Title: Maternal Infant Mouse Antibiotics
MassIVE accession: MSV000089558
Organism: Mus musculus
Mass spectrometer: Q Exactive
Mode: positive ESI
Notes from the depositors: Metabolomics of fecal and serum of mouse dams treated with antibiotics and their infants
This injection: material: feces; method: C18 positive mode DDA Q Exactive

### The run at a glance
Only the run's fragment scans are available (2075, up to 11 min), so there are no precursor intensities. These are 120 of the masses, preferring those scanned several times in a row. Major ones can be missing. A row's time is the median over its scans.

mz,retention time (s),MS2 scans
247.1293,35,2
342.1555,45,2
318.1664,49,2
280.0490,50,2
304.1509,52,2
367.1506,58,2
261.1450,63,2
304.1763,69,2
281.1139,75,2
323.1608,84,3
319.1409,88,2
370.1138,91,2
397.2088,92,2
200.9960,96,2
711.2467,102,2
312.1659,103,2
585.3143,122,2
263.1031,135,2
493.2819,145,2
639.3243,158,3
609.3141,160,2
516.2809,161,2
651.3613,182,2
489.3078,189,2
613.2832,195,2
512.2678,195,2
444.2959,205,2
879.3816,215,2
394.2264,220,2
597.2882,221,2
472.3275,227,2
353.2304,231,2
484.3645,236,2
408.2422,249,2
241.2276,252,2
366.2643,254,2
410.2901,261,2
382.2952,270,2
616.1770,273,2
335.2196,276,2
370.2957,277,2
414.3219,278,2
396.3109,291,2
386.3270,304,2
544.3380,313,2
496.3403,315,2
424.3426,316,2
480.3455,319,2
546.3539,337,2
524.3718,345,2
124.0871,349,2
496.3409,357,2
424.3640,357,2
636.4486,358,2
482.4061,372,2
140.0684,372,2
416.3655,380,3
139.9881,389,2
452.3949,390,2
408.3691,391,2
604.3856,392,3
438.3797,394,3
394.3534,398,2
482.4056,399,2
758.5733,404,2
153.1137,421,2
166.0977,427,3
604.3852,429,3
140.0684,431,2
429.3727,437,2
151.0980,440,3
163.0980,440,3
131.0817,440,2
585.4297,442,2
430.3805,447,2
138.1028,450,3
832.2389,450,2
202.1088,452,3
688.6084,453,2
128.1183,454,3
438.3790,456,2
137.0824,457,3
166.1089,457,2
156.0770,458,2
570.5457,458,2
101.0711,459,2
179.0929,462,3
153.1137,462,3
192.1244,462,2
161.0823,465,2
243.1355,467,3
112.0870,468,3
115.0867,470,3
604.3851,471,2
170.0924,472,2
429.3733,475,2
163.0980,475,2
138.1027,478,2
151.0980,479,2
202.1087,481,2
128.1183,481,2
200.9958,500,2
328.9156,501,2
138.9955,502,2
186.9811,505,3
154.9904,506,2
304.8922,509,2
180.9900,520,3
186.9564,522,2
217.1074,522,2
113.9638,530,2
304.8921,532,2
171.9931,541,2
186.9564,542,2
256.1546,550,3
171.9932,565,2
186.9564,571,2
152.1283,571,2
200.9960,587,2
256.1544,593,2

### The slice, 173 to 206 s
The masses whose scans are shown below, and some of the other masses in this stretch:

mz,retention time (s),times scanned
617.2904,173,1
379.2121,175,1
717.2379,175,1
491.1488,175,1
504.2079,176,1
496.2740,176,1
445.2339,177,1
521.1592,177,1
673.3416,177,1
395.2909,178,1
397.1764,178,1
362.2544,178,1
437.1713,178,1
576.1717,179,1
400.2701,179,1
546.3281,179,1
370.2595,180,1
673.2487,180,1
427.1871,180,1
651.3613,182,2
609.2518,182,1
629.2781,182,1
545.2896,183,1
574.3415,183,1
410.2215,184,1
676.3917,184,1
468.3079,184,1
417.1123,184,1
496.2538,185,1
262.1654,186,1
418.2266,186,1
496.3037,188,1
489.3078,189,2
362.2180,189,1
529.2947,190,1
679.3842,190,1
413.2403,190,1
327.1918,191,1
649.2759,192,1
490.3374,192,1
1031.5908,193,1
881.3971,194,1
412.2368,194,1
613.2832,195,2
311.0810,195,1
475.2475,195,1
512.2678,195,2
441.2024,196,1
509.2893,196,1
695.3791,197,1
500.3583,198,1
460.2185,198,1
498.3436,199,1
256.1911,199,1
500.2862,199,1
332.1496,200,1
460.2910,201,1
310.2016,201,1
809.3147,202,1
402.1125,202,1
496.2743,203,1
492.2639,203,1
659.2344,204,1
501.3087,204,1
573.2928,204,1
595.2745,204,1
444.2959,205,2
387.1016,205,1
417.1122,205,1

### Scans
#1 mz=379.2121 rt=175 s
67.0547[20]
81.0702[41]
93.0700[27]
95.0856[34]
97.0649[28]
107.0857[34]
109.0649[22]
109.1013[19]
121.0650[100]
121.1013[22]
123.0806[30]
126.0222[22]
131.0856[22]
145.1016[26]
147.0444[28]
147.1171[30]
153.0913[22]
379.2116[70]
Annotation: The ion is C21H31O6+.
Assigned peaks:
- 67.0547 C5H7+
- 81.0702 C6H9+
- 93.0700 C7H9+
- 95.0856 C7H11+
- 97.0649 C6H9O+
- 107.0857 C8H11+
- 109.0649 C7H9O+
- 109.1013 C8H13+
- 121.0650 C8H9O+
- 121.1013 C9H13+
- 123.0806 C8H11O+
- 131.0856 C10H11+
- 145.1016 C11H13+
- 147.0444 C9H7O2+
- 147.1171 C11H15+
- 153.0913 C9H13O2+
- 379.2116 C21H31O6+ (precursor)

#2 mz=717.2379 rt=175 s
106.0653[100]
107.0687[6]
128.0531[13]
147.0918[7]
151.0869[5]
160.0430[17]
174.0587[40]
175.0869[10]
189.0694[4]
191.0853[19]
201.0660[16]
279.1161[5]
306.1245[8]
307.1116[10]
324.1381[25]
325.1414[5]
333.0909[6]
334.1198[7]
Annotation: [M+H]+ of C32H40N6O9S2; a weak lead is CC1(C)SC(CN(C(=O)O)C(=O)C(NC(=O)C(NC(=O)C(N)c2ccccc2)C2NC(C(=O)O)C(C)(C)S2)c2ccccc2)NC1C(=O)O or something close to it.
Assigned peaks:
- 106.0653 C7H8N+
- 128.0531 C6H10NS+
- 147.0918 C9H11N2+
- 151.0869 C8H11N2O+
- 160.0430 C6H10NO2S+
- 174.0587 C7H12NO2S+
- 175.0869 C10H11N2O+
- 279.1161 C14H19N2O2S+
- 306.1245 C18H16N3O2+
Structure candidates for C32H40N6O9S2 [M+H]+, most likely first:
- 0.40 CC1(C)SC(CN(C(=O)O)C(=O)C(NC(=O)C(NC(=O)C(N)c2ccccc2)C2NC(C(=O)O)C(C)(C)S2)c2ccccc2)NC1C(=O)O
- 0.16 CC1(C)SC(C(NC(=O)C(NC(=O)C(NC(=O)C(N)c2ccccc2)C2NC(C(=O)O)C(C)(C)S2)c2ccccc2)C(=O)O)NC1C(=O)O
- 0.44 something else

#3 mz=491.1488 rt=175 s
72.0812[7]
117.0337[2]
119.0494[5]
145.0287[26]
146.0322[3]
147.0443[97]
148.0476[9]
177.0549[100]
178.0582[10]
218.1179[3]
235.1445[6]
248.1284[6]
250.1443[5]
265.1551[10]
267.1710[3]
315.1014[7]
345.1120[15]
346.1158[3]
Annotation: Likely formula C23H26N2O8S ([M+H]+, ion C23H27N2O8S+).
Assigned peaks:
- 72.0812 C4H10N+
- 119.0494 C8H7O+
- 145.0287 C9H5O2+
- 147.0443 C9H7O2+
- 177.0549 C10H9O3+
- 235.1445 C13H19N2O2+
- 248.1284 C14H18NO3+
- 250.1443 C14H20NO3+
- 265.1551 C14H21N2O3+
Structure candidates for C23H26N2O8S [M+H]+, most likely first:
- 0.17 COc1cc(C=CC(=O)NCCCCNC(=O)C=Cc2ccc(OS(=O)(=O)O)cc2)ccc1O (in silico)
- 0.03 COc1cc(C=CC(=O)N(CCCCN)C(=O)C=Cc2ccc(OS(=O)(=O)O)cc2)ccc1O (in silico)
- 0.80 something else

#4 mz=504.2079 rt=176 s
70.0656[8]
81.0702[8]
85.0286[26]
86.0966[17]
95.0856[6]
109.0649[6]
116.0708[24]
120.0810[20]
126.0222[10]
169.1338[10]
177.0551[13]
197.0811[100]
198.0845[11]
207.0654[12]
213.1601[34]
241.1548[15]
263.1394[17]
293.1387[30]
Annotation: The ion is C22H34NO12+. This scan alone may not settle the call.
Assigned peaks:
- 81.0702 C6H9+
- 85.0286 C4H5O2+
- 95.0856 C7H11+
- 109.0649 C7H9O+
- 177.0551 C10H9O3+
- 197.0811 C10H13O4+
- 207.0654 C11H11O4+
- 293.1387 C16H21O5+

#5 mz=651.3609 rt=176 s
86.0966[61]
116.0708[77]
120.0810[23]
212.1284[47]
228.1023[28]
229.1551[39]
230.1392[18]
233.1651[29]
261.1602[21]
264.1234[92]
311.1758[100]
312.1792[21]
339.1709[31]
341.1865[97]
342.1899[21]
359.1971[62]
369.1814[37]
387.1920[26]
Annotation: Ion formula probably C32H51N4O10+.
Assigned peaks:
- 86.0966 C5H12N+
- 116.0708 C5H10NO2+
- 120.0810 C8H10N+
- 212.1284 C11H18NO3+
- 228.1023 C14H14NO2+
- 229.1551 C11H21N2O3+
- 230.1392 C11H20NO4+
- 233.1651 C14H21N2O+
- 261.1602 C15H21N2O2+
- 264.1234 C14H18NO4+
- 311.1758 C19H23N2O2+
- 339.1709 C20H23N2O3+
- 341.1865 C20H25N2O3+
- 359.1971 C20H27N2O4+
- 369.1814 C21H25N2O4+
- 387.1920 C21H27N2O5+

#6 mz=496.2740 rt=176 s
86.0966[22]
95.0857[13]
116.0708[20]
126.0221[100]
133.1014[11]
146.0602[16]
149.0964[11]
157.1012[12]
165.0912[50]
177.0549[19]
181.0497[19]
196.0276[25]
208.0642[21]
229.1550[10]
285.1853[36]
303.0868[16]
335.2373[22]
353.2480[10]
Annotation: The ion is C26H42NO6S+. This scan alone may not settle the call.
Assigned peaks:
- 86.0966 C5H12N+
- 95.0857 C7H11+
- 116.0708 C5H10NO2+
- 126.0221 C2H8NO3S+
- 133.1014 C10H13+
- 146.0602 C9H8NO+
- 149.0964 C10H13O+
- 157.1012 C12H13+
- 165.0912 C10H13O2+
- 177.0549 C10H9O3+
- 181.0497 C9H9O4+
- 196.0276 C5H10NO5S+
- 208.0642 C7H14NO4S+
- 285.1853 C19H25O2+
- 335.2373 C24H31O+
- 353.2480 C24H33O2+
Structure candidates, most likely first:
- 0.09 CC(CCC(=O)NCCS(=O)(=O)O)C1CCC2C3CCC4CC(=O)CCC4(C)C3=CC(O)C12C as [M+H]+ (in silico)
- 0.08 CC(CCC(=O)NCCS(=O)(=O)O)C1CCC2C3C(O)CC4CC(=O)CCC4(C)C3CC(O)C12C as [M+H-H2O]+
- 0.83 something else

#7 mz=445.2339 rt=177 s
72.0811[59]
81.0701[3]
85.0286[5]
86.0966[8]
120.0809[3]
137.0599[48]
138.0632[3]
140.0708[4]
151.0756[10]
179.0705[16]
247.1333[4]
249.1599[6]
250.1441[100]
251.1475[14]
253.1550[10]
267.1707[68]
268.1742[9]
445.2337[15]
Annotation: [M+H]+ of C24H32N2O6; best candidate, uncertain: JBIR-94, COc1cc(CCC(=O)NCCCCNC(=O)CCc2ccc(O)c(OC)c2)ccc1O. Likely class: Phenols.
Assigned peaks:
- 72.0811 C4H10N+
- 85.0286 C4H5O2+
- 86.0966 C5H12N+
- 137.0599 C8H9O2+
- 151.0756 C9H11O2+
- 179.0705 C10H11O3+
- 249.1599 C14H21N2O2+ (loss of C10H12O4)
- 250.1441 C14H20NO3+ (loss of C10H13NO3)
- 253.1550 C13H21N2O3+ (loss of C11H12O3)
- 267.1707 C14H23N2O3+ (loss of C10H10O3)
- 445.2337 C24H33N2O6+ (precursor)
Structure candidates for C24H32N2O6 [M+H]+, most likely first:
- 0.68 JBIR-94, COc1cc(CCC(=O)NCCCCNC(=O)CCc2ccc(O)c(OC)c2)ccc1O
- 0.32 something else

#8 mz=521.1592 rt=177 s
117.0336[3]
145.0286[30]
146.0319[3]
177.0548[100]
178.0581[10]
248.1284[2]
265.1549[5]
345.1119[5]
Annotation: Likely formula C24H28N2O9S ([M+H]+, ion C24H29N2O9S+).
Assigned peaks:
- 145.0286 C9H5O2+
- 177.0548 C10H9O3+
- 265.1549 C14H21N2O3+
Structure candidates for C24H28N2O9S [M+H]+, most likely first:
- 0.14 COc1cc(C=CC(=O)NCCCCNC(=O)C=Cc2ccc(OS(=O)(=O)O)c(OC)c2)ccc1O (in silico)
- 0.86 something else

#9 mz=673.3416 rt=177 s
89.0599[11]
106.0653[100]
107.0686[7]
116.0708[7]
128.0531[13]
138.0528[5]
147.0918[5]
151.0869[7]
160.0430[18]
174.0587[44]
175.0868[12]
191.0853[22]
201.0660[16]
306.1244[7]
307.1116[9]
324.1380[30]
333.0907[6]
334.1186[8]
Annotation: Ion formula probably C32H50N4NaO10+. Another ion of the same compound would help confirm this.
Assigned peaks:
- 89.0599 C4H9O2+
- 106.0653 C7H8N+
- 116.0708 C5H10NO2+
- 138.0528 C5H9NNaO2+
- 147.0918 C9H11N2+
- 151.0869 C8H11N2O+
- 175.0868 C10H11N2O+
- 191.0853 C15H11+
- 201.0660 C11H9N2O2+
- 306.1244 C18H16N3O2+
- 334.1186 C19H16N3O3+

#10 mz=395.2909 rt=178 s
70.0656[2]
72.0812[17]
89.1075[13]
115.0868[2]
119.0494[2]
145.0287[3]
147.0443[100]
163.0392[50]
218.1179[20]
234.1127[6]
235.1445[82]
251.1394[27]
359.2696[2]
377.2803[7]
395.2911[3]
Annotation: Ion formula probably C22H39N2O4+.
Assigned peaks:
- 72.0812 C4H10N+
- 89.1075 C4H13N2+
- 147.0443 C9H7O2+
- 163.0392 C9H7O3+
- 235.1445 C13H19N2O2+ (loss of C9H20O2)
- 251.1394 C13H19N2O3+ (loss of C9H20O)
- 377.2803 C22H37N2O3+ (loss of H2O)
- 395.2911 C22H39N2O4+ (precursor)

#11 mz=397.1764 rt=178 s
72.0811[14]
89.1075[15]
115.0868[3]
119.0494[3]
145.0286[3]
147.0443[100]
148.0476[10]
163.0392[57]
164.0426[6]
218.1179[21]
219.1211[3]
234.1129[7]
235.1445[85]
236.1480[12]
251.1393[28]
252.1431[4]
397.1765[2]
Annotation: [M+H]+ of C22H24N2O5, probably O=C(C=Cc1ccc(O)cc1)NCCCCNC(=O)C=Cc1ccc(O)c(O)c1.
Assigned peaks:
- 72.0811 C4H10N+
- 89.1075 C4H13N2+
- 147.0443 C9H7O2+ coumaroyl acylium
- 163.0392 C9H7O3+ caffeoyl acylium
- 218.1179 C13H16NO2+ (*CCCCNC(=O)C=Cc1ccc(O)cc1)
- 234.1129 C13H16NO3+ (*CCCCNC(=O)C=Cc1ccc(O)c(O)c1)
- 235.1445 C13H19N2O2+ (*NCCCCNC(=O)C=Cc1ccc(O)cc1)
- 251.1393 C13H19N2O3+ (*NCCCCNC(=O)C=Cc1ccc(O)c(O)c1)
- 397.1765 C22H25N2O5+ (precursor)
Structure candidates for C22H24N2O5 [M+H]+, most likely first:
- 0.75 O=C(C=Cc1ccc(O)cc1)NCCCCNC(=O)C=Cc1ccc(O)c(O)c1
- 0.25 something else

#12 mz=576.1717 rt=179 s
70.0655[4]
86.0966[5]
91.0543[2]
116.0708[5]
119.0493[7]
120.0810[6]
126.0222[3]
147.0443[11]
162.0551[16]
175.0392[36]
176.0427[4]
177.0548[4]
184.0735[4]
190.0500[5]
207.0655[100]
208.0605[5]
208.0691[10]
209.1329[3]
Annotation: The ion is C27H30NO13+.
Assigned peaks:
- 86.0966 C5H12N+
- 116.0708 C5H10NO2+
- 119.0493 C8H7O+
- 120.0810 C8H10N+
- 147.0443 C9H7O2+
- 162.0551 C9H8NO2+
- 175.0392 C10H7O3+
- 177.0548 C10H9O3+
- 190.0500 C10H8NO3+
- 207.0655 C11H11O4+
- 208.0605 C10H10NO4+

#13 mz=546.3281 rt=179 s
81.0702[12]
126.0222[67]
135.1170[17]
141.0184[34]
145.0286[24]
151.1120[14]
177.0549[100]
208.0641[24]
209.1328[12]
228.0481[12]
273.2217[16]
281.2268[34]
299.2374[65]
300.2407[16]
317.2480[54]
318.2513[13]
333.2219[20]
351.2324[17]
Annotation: Likely formula C27H44O10 ([M+NH4]+, ion C27H48NO10+). Likely class: Steroids and steroid derivatives.
Assigned peaks:
- 81.0702 C6H9+
- 135.1170 C10H15+
- 141.0184 C6H5O4+
- 145.0286 C9H5O2+
- 151.1120 C10H15O+
- 177.0549 C10H9O3+
- 209.1328 C16H17+
- 273.2217 C19H29O+
- 281.2268 C21H29+
- 299.2374 C21H31O+
- 317.2480 C21H33O2+
- 351.2324 C24H31O2+

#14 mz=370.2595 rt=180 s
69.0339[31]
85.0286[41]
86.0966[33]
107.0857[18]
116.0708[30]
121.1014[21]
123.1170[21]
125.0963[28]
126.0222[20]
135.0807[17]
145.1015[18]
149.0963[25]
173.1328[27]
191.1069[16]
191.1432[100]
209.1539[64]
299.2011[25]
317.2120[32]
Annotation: [M+H]+ of CAR 13:2;O, C20H35NO5 (rule-based lipid annotation). Only the carbons, unsaturation and extra oxygens of the chain are known.
Assigned peaks:
- 69.0339 C4H5O+
- 85.0286 C4H5O2+
- 86.0966 C5H12N+
- 107.0857 C8H11+
- 116.0708 C5H10NO2+
- 121.1014 C9H13+
- 123.1170 C9H15+
- 125.0963 C8H13O+
- 135.0807 C9H11O+
- 145.1015 C11H13+
- 149.0963 C10H13O+
- 173.1328 C13H17+
- 191.1069 C12H15O2+
- 191.1432 C13H19O+ (loss of C7H17NO4)
- 209.1539 C13H21O2+ (loss of C7H15NO3)
- 299.2011 C20H27O2+
- 317.2120 C20H29O3+ (loss of 2 H2O + NH3)

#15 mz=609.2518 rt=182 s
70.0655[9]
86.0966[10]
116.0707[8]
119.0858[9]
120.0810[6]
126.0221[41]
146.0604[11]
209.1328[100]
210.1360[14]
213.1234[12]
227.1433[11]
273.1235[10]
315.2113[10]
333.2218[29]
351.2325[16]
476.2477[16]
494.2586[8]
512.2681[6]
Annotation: Likely formula C26H41NO10S2 ([M+NH4]+, ion C26H45N2O10S2+).
Assigned peaks:
- 70.0655 C4H8N+
- 86.0966 C5H12N+
- 116.0707 C5H10NO2+
- 119.0858 C9H11+
- 120.0810 C8H10N+
- 126.0221 C2H8NO3S+
- 146.0604 C9H8NO+
- 213.1234 C10H17N2O3+
- 227.1433 C16H19O+
- 273.1235 C15H17N2O3+
- 512.2681 C26H42NO7S+ (loss of H3NO3S)

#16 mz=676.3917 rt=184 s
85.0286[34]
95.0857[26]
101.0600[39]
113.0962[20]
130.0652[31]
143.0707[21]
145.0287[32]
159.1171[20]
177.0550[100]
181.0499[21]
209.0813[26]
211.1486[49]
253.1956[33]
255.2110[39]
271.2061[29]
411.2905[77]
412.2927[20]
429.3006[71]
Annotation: Small ions: 159.1171 C12H15+, 143.0707 C7H11O3+, 130.0652 C9H8N+, 113.0962 C7H13O+, 101.0600 C5H9O2+, 95.0857 C7H11+, 85.0286 C4H5O2+. No confident formula. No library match.

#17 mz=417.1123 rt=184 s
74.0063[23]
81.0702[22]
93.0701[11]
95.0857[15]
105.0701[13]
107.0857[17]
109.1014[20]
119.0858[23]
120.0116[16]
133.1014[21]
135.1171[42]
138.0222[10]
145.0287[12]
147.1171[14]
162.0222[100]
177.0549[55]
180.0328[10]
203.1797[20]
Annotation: Ranked ion formulas (unconfirmed): C20H21N2O6S+ 0.78. The first would be C20H20N2O6S as [M+H]+. Assuming C20H21N2O6S+: assigned product ions: 180.0328 C5H10NO4S+, 177.0549 C10H9O3+, 162.0222 C5H8NO3S+, 147.1171 C11H15+, 145.0287 C9H5O2+, 138.0222 C3H8NO3S+, 135.1171 C10H15+, 133.1014 C10H13+, 120.0116 C3H6NO2S+, 119.0858 C9H11+, 109.1014 C8H13+, 107.0857 C8H11+, 105.0701 C8H9+, 95.0857 C7H11+, 93.0701 C7H9+, 81.0702 C6H9+, 74.0063 C2H4NS+. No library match.

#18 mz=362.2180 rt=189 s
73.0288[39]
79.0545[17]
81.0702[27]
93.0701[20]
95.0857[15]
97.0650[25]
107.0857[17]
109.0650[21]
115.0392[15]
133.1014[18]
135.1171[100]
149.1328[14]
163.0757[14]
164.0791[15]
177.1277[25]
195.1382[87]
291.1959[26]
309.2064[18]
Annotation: Likely formula C17H28O7 ([M+NH4]+, ion C17H32NO7+).
Assigned peaks:
- 73.0288 C3H5O2+
- 79.0545 C6H7+
- 81.0702 C6H9+
- 93.0701 C7H9+
- 95.0857 C7H11+
- 97.0650 C6H9O+
- 107.0857 C8H11+
- 109.0650 C7H9O+
- 115.0392 C5H7O3+
- 133.1014 C10H13+
- 135.1171 C10H15+
- 149.1328 C11H17+
- 163.0757 C10H11O2+
- 177.1277 C12H17O+
- 195.1382 C12H19O2+ (loss of C5H13NO5)
Structure candidates for C17H28O7 [M+NH4]+, most likely first:
- 0.12 CCC=CCC1C(CC(=O)O)CCC1OC1OCC(O)C(O)C1O (in silico)
- 0.88 something else

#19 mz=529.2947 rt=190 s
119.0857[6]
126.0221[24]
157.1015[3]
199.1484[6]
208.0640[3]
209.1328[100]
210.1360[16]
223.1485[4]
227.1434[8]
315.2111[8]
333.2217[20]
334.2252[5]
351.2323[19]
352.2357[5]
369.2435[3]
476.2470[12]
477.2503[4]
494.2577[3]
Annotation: Likely formula C26H41NO7S ([M+NH4]+, ion C26H45N2O7S+).
Assigned peaks:
- 119.0857 C9H11+
- 126.0221 C2H8NO3S+
- 199.1484 C15H19+
- 227.1434 C16H19O+
- 476.2470 C26H38NO5S+ (loss of 2 H2O + NH3)

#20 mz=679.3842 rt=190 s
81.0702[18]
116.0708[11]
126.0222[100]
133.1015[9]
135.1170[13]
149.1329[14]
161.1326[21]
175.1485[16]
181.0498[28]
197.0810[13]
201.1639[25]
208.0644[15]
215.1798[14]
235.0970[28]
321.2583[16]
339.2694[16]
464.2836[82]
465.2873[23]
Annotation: Likely formula C32H55NO11S ([M+NH4]+, ion C32H59N2O11S+).
Assigned peaks:
- 81.0702 C6H9+
- 116.0708 C5H10NO2+
- 126.0222 C2H8NO3S+
- 133.1015 C10H13+
- 135.1170 C10H15+
- 149.1329 C11H17+
- 161.1326 C12H17+
- 175.1485 C13H19+
- 181.0498 C9H9O4+
- 197.0810 C10H13O4+
- 201.1639 C15H21+
- 208.0644 C7H14NO4S+
- 215.1798 C16H23+
- 235.0970 C13H15O4+
- 339.2694 C24H35O+
Structure candidates for C32H55NO11S [M+NH4]+, most likely first:
- 0.09 CC(CCC(=O)NCCS(=O)(=O)O)C1CCC2C3C(O)CC4CC(OC5OC(CO)C(O)C(O)C5O)CCC4(C)C3CCC12C (in silico)
- 0.03 CC(CCC(=O)NCCS(=O)(=O)O)C1CCC2C3C(OC4OC(CO)C(O)C(O)C4O)CC4CC(O)CCC4(C)C3CCC12C (in silico)
- 0.88 something else

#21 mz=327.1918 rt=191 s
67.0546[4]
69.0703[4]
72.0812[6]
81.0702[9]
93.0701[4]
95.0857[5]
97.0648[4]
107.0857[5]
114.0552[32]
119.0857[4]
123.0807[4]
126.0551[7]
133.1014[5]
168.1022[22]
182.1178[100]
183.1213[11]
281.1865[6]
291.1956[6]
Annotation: Ion formula probably C16H27N2O5+.
Assigned peaks:
- 67.0546 C5H7+
- 69.0703 C5H9+
- 72.0812 C4H10N+
- 81.0702 C6H9+
- 95.0857 C7H11+
- 97.0648 C6H9O+
- 107.0857 C8H11+
- 114.0552 C5H8NO2+
- 119.0857 C9H11+
- 126.0551 C6H8NO2+
- 133.1014 C10H13+ (loss of C6H14N2O5)
- 168.1022 C9H14NO2+ (loss of C7H13NO3)
- 182.1178 C10H16NO2+ (loss of C6H11NO3)
- 281.1865 C15H25N2O3+ (loss of CH2O2)

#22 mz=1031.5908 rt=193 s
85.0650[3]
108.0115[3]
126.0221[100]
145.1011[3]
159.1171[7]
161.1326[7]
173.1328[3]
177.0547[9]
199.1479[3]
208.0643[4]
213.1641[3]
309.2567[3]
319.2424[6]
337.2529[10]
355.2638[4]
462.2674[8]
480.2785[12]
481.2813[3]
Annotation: The ion is C52H91N2O14S2+. Likely class: Steroids and steroid derivatives.
Assigned peaks:
- 126.0221 C2H8NO3S+
- 159.1171 C12H15+
- 161.1326 C12H17+
- 177.0547 C10H9O3+
- 208.0643 C7H14NO4S+
- 355.2638 C24H35O2+
- 462.2674 C26H40NO4S+
- 480.2785 C26H42NO5S+

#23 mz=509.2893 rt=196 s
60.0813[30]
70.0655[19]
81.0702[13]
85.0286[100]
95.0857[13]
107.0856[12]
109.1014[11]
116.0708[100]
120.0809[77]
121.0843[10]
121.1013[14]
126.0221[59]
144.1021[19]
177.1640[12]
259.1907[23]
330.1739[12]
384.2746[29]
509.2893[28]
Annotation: Likely formula C23H44N2O8S ([M+H]+, ion C23H45N2O8S+).
Assigned peaks:
- 60.0813 C3H10N+
- 70.0655 C4H8N+
- 81.0702 C6H9+
- 85.0286 C4H5O2+
- 95.0857 C7H11+
- 107.0856 C8H11+
- 109.1014 C8H13+
- 116.0708 C5H10NO2+
- 120.0809 C8H10N+
- 121.1013 C9H13+
- 126.0221 C2H8NO3S+
- 144.1021 C7H14NO2+
- 177.1640 C13H21+
- 259.1907 C14H27O4+
- 330.1739 C16H28NO4S+ (loss of C7H17NO4)
- 384.2746 C21H38NO5+ (loss of C2H7NO3S)
- 509.2893 C23H45N2O8S+ (precursor)
Structure candidates for C23H44N2O8S [M+H]+, most likely first:
- 0.22 C[N+](C)(C)CC(CC(=O)[O-])OC(=O)CCCCCCCCCCCCC(=O)NCCS(=O)(=O)O (in silico)
- 0.78 something else

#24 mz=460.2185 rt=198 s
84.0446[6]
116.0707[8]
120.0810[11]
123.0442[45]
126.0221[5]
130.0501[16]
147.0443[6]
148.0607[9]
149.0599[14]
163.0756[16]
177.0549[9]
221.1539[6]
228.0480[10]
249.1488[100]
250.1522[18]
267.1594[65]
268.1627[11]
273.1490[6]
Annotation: Likely formula C21H30O10 ([M+NH4]+, ion C21H34NO10+).
Assigned peaks:
- 123.0442 C7H7O2+
- 147.0443 C9H7O2+
- 149.0599 C9H9O2+
- 163.0756 C10H11O2+
- 177.0549 C10H9O3+
- 221.1539 C14H21O2+
- 249.1488 C15H21O3+
- 267.1594 C15H23O4+ (loss of C6H11NO6)

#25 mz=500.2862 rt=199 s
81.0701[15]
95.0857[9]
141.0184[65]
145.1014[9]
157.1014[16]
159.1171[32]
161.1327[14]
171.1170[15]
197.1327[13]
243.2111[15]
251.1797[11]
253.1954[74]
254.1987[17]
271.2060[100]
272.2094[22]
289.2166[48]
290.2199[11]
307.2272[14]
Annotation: Likely formula C25H38O9 ([M+NH4]+, ion C25H42NO9+).
Assigned peaks:
- 81.0701 C6H9+
- 95.0857 C7H11+
- 141.0184 C6H5O4+
- 145.1014 C11H13+
- 157.1014 C12H13+
- 159.1171 C12H15+
- 161.1327 C12H17+
- 171.1170 C13H15+
- 197.1327 C15H17+
- 243.2111 C18H27+
- 251.1797 C19H23+
- 253.1954 C19H25+
- 271.2060 C19H27O+
- 289.2166 C19H29O2+
- 307.2272 C19H31O3+ (loss of C6H11NO6)

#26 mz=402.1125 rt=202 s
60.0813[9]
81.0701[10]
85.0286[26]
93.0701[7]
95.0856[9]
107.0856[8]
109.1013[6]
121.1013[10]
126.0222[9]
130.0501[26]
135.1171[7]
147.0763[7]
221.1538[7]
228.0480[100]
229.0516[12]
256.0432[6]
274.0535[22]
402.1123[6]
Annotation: Ion C19H20N3O5S+; neutral C19H19N3O5S, RDBE 12; structure open.
Assigned peaks:
- 60.0813 C3H10N+
- 81.0701 C6H9+
- 85.0286 C4H5O2+
- 93.0701 C7H9+
- 95.0856 C7H11+
- 107.0856 C8H11+
- 109.1013 C8H13+
- 121.1013 C9H13+
- 126.0222 C2H8NO3S+
- 130.0501 C5H8NO3+
- 135.1171 C10H15+
- 147.0763 C5H11N2O3+
- 228.0480 C13H10NOS+ (loss of C6H10N2O4)
- 256.0432 C14H10NO2S+ (loss of C5H10N2O3)
- 274.0535 C14H12NO3S+ (loss of C5H8N2O2)
- 402.1123 C19H20N3O5S+ (precursor)

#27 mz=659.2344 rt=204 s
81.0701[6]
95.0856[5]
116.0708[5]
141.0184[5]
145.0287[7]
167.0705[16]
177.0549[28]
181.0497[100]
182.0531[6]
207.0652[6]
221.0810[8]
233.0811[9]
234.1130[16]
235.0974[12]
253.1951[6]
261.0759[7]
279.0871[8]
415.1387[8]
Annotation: Ion formula probably C33H39O14+.
Assigned peaks:
- 81.0701 C6H9+
- 95.0856 C7H11+
- 141.0184 C6H5O4+
- 145.0287 C9H5O2+
- 167.0705 C9H11O3+
- 177.0549 C10H9O3+
- 181.0497 C9H9O4+
- 207.0652 C11H11O4+
- 221.0810 C12H13O4+
- 233.0811 C13H13O4+
- 235.0974 C13H15O4+
- 253.1951 C19H25+
- 261.0759 C14H13O5+
- 279.0871 C14H15O6+
- 415.1387 C22H23O8+

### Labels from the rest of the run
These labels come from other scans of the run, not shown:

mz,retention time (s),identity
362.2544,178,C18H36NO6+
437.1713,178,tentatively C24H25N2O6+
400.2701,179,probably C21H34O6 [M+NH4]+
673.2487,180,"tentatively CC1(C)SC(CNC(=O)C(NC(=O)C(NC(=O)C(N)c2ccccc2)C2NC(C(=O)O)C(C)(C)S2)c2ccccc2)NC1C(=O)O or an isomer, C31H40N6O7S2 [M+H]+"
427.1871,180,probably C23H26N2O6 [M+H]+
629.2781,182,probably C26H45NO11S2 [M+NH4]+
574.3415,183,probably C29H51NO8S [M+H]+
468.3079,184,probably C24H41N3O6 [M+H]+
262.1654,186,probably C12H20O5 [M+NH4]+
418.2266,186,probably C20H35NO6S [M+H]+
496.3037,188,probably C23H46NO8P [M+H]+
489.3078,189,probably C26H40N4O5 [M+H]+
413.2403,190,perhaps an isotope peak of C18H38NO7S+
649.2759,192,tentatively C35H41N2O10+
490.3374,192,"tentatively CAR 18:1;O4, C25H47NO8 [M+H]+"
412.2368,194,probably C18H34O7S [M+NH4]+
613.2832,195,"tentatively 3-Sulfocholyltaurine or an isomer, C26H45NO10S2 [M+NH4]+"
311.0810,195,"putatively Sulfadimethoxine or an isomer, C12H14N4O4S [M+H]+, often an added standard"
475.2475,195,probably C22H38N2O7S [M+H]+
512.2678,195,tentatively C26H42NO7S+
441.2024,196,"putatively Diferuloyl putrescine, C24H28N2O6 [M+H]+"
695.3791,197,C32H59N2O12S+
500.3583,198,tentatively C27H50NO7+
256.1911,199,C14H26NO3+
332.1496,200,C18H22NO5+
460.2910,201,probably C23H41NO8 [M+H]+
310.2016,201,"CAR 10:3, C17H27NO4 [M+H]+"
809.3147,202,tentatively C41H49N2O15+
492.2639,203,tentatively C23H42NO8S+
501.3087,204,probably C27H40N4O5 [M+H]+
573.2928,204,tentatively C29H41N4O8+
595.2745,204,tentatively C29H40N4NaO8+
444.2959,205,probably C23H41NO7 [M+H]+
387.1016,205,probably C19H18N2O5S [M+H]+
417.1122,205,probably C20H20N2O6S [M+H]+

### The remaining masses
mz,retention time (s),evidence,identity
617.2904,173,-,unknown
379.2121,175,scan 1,C21H31O6+
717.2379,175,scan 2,"tentatively CC1(C)SC(CN(C(=O)O)C(=O)C(NC(=O)C(NC(=O)C(N)c2ccccc2)C2NC(C(=O)O)C(C)(C)S2)c2ccccc2)NC1C(=O)O or an isomer, C32H40N6O9S2 [M+H]+"
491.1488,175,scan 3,probably C23H26N2O8S [M+H]+
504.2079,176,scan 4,probably C22H34NO12+
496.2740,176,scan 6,probably C26H42NO6S+
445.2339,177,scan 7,"tentatively JBIR-94, C24H32N2O6 [M+H]+"
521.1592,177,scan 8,probably C24H28N2O9S [M+H]+
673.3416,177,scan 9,tentatively C32H50N4NaO10+
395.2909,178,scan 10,tentatively C22H39N2O4+
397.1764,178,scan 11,"likely O=C(C=Cc1ccc(O)cc1)NCCCCNC(=O)C=Cc1ccc(O)c(O)c1, C22H24N2O5 [M+H]+"
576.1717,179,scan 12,C27H30NO13+
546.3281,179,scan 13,probably C27H44O10 [M+NH4]+
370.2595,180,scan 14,"CAR 13:2;O, C20H35NO5 [M+H]+"
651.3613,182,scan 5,tentatively C32H51N4O10+
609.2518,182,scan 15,probably C26H41NO10S2 [M+NH4]+
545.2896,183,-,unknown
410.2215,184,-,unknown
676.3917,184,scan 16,unknown
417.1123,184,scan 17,unknown
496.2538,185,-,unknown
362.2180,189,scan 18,probably C17H28O7 [M+NH4]+
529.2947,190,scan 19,probably C26H41NO7S [M+NH4]+
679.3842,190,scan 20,probably C32H55NO11S [M+NH4]+
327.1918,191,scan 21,tentatively C16H27N2O5+
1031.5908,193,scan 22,C52H91N2O14S2+
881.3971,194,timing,probably [2M+H]+ of the molecule that gives 441.2024 (putatively Diferuloyl putrescine)
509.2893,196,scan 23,probably C23H44N2O8S [M+H]+
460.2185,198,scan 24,probably C21H30O10 [M+NH4]+
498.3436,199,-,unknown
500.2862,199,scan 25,probably C25H38O9 [M+NH4]+
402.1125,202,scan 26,C19H20N3O5S+
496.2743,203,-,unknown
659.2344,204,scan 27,tentatively C33H39O14+

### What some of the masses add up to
- At 196 s, 2 masses probably come from one molecule, putatively Diferuloyl putrescine (C24H28N2O6): 441.2024 [M+H]+ and 881.3971 [2M+H]+.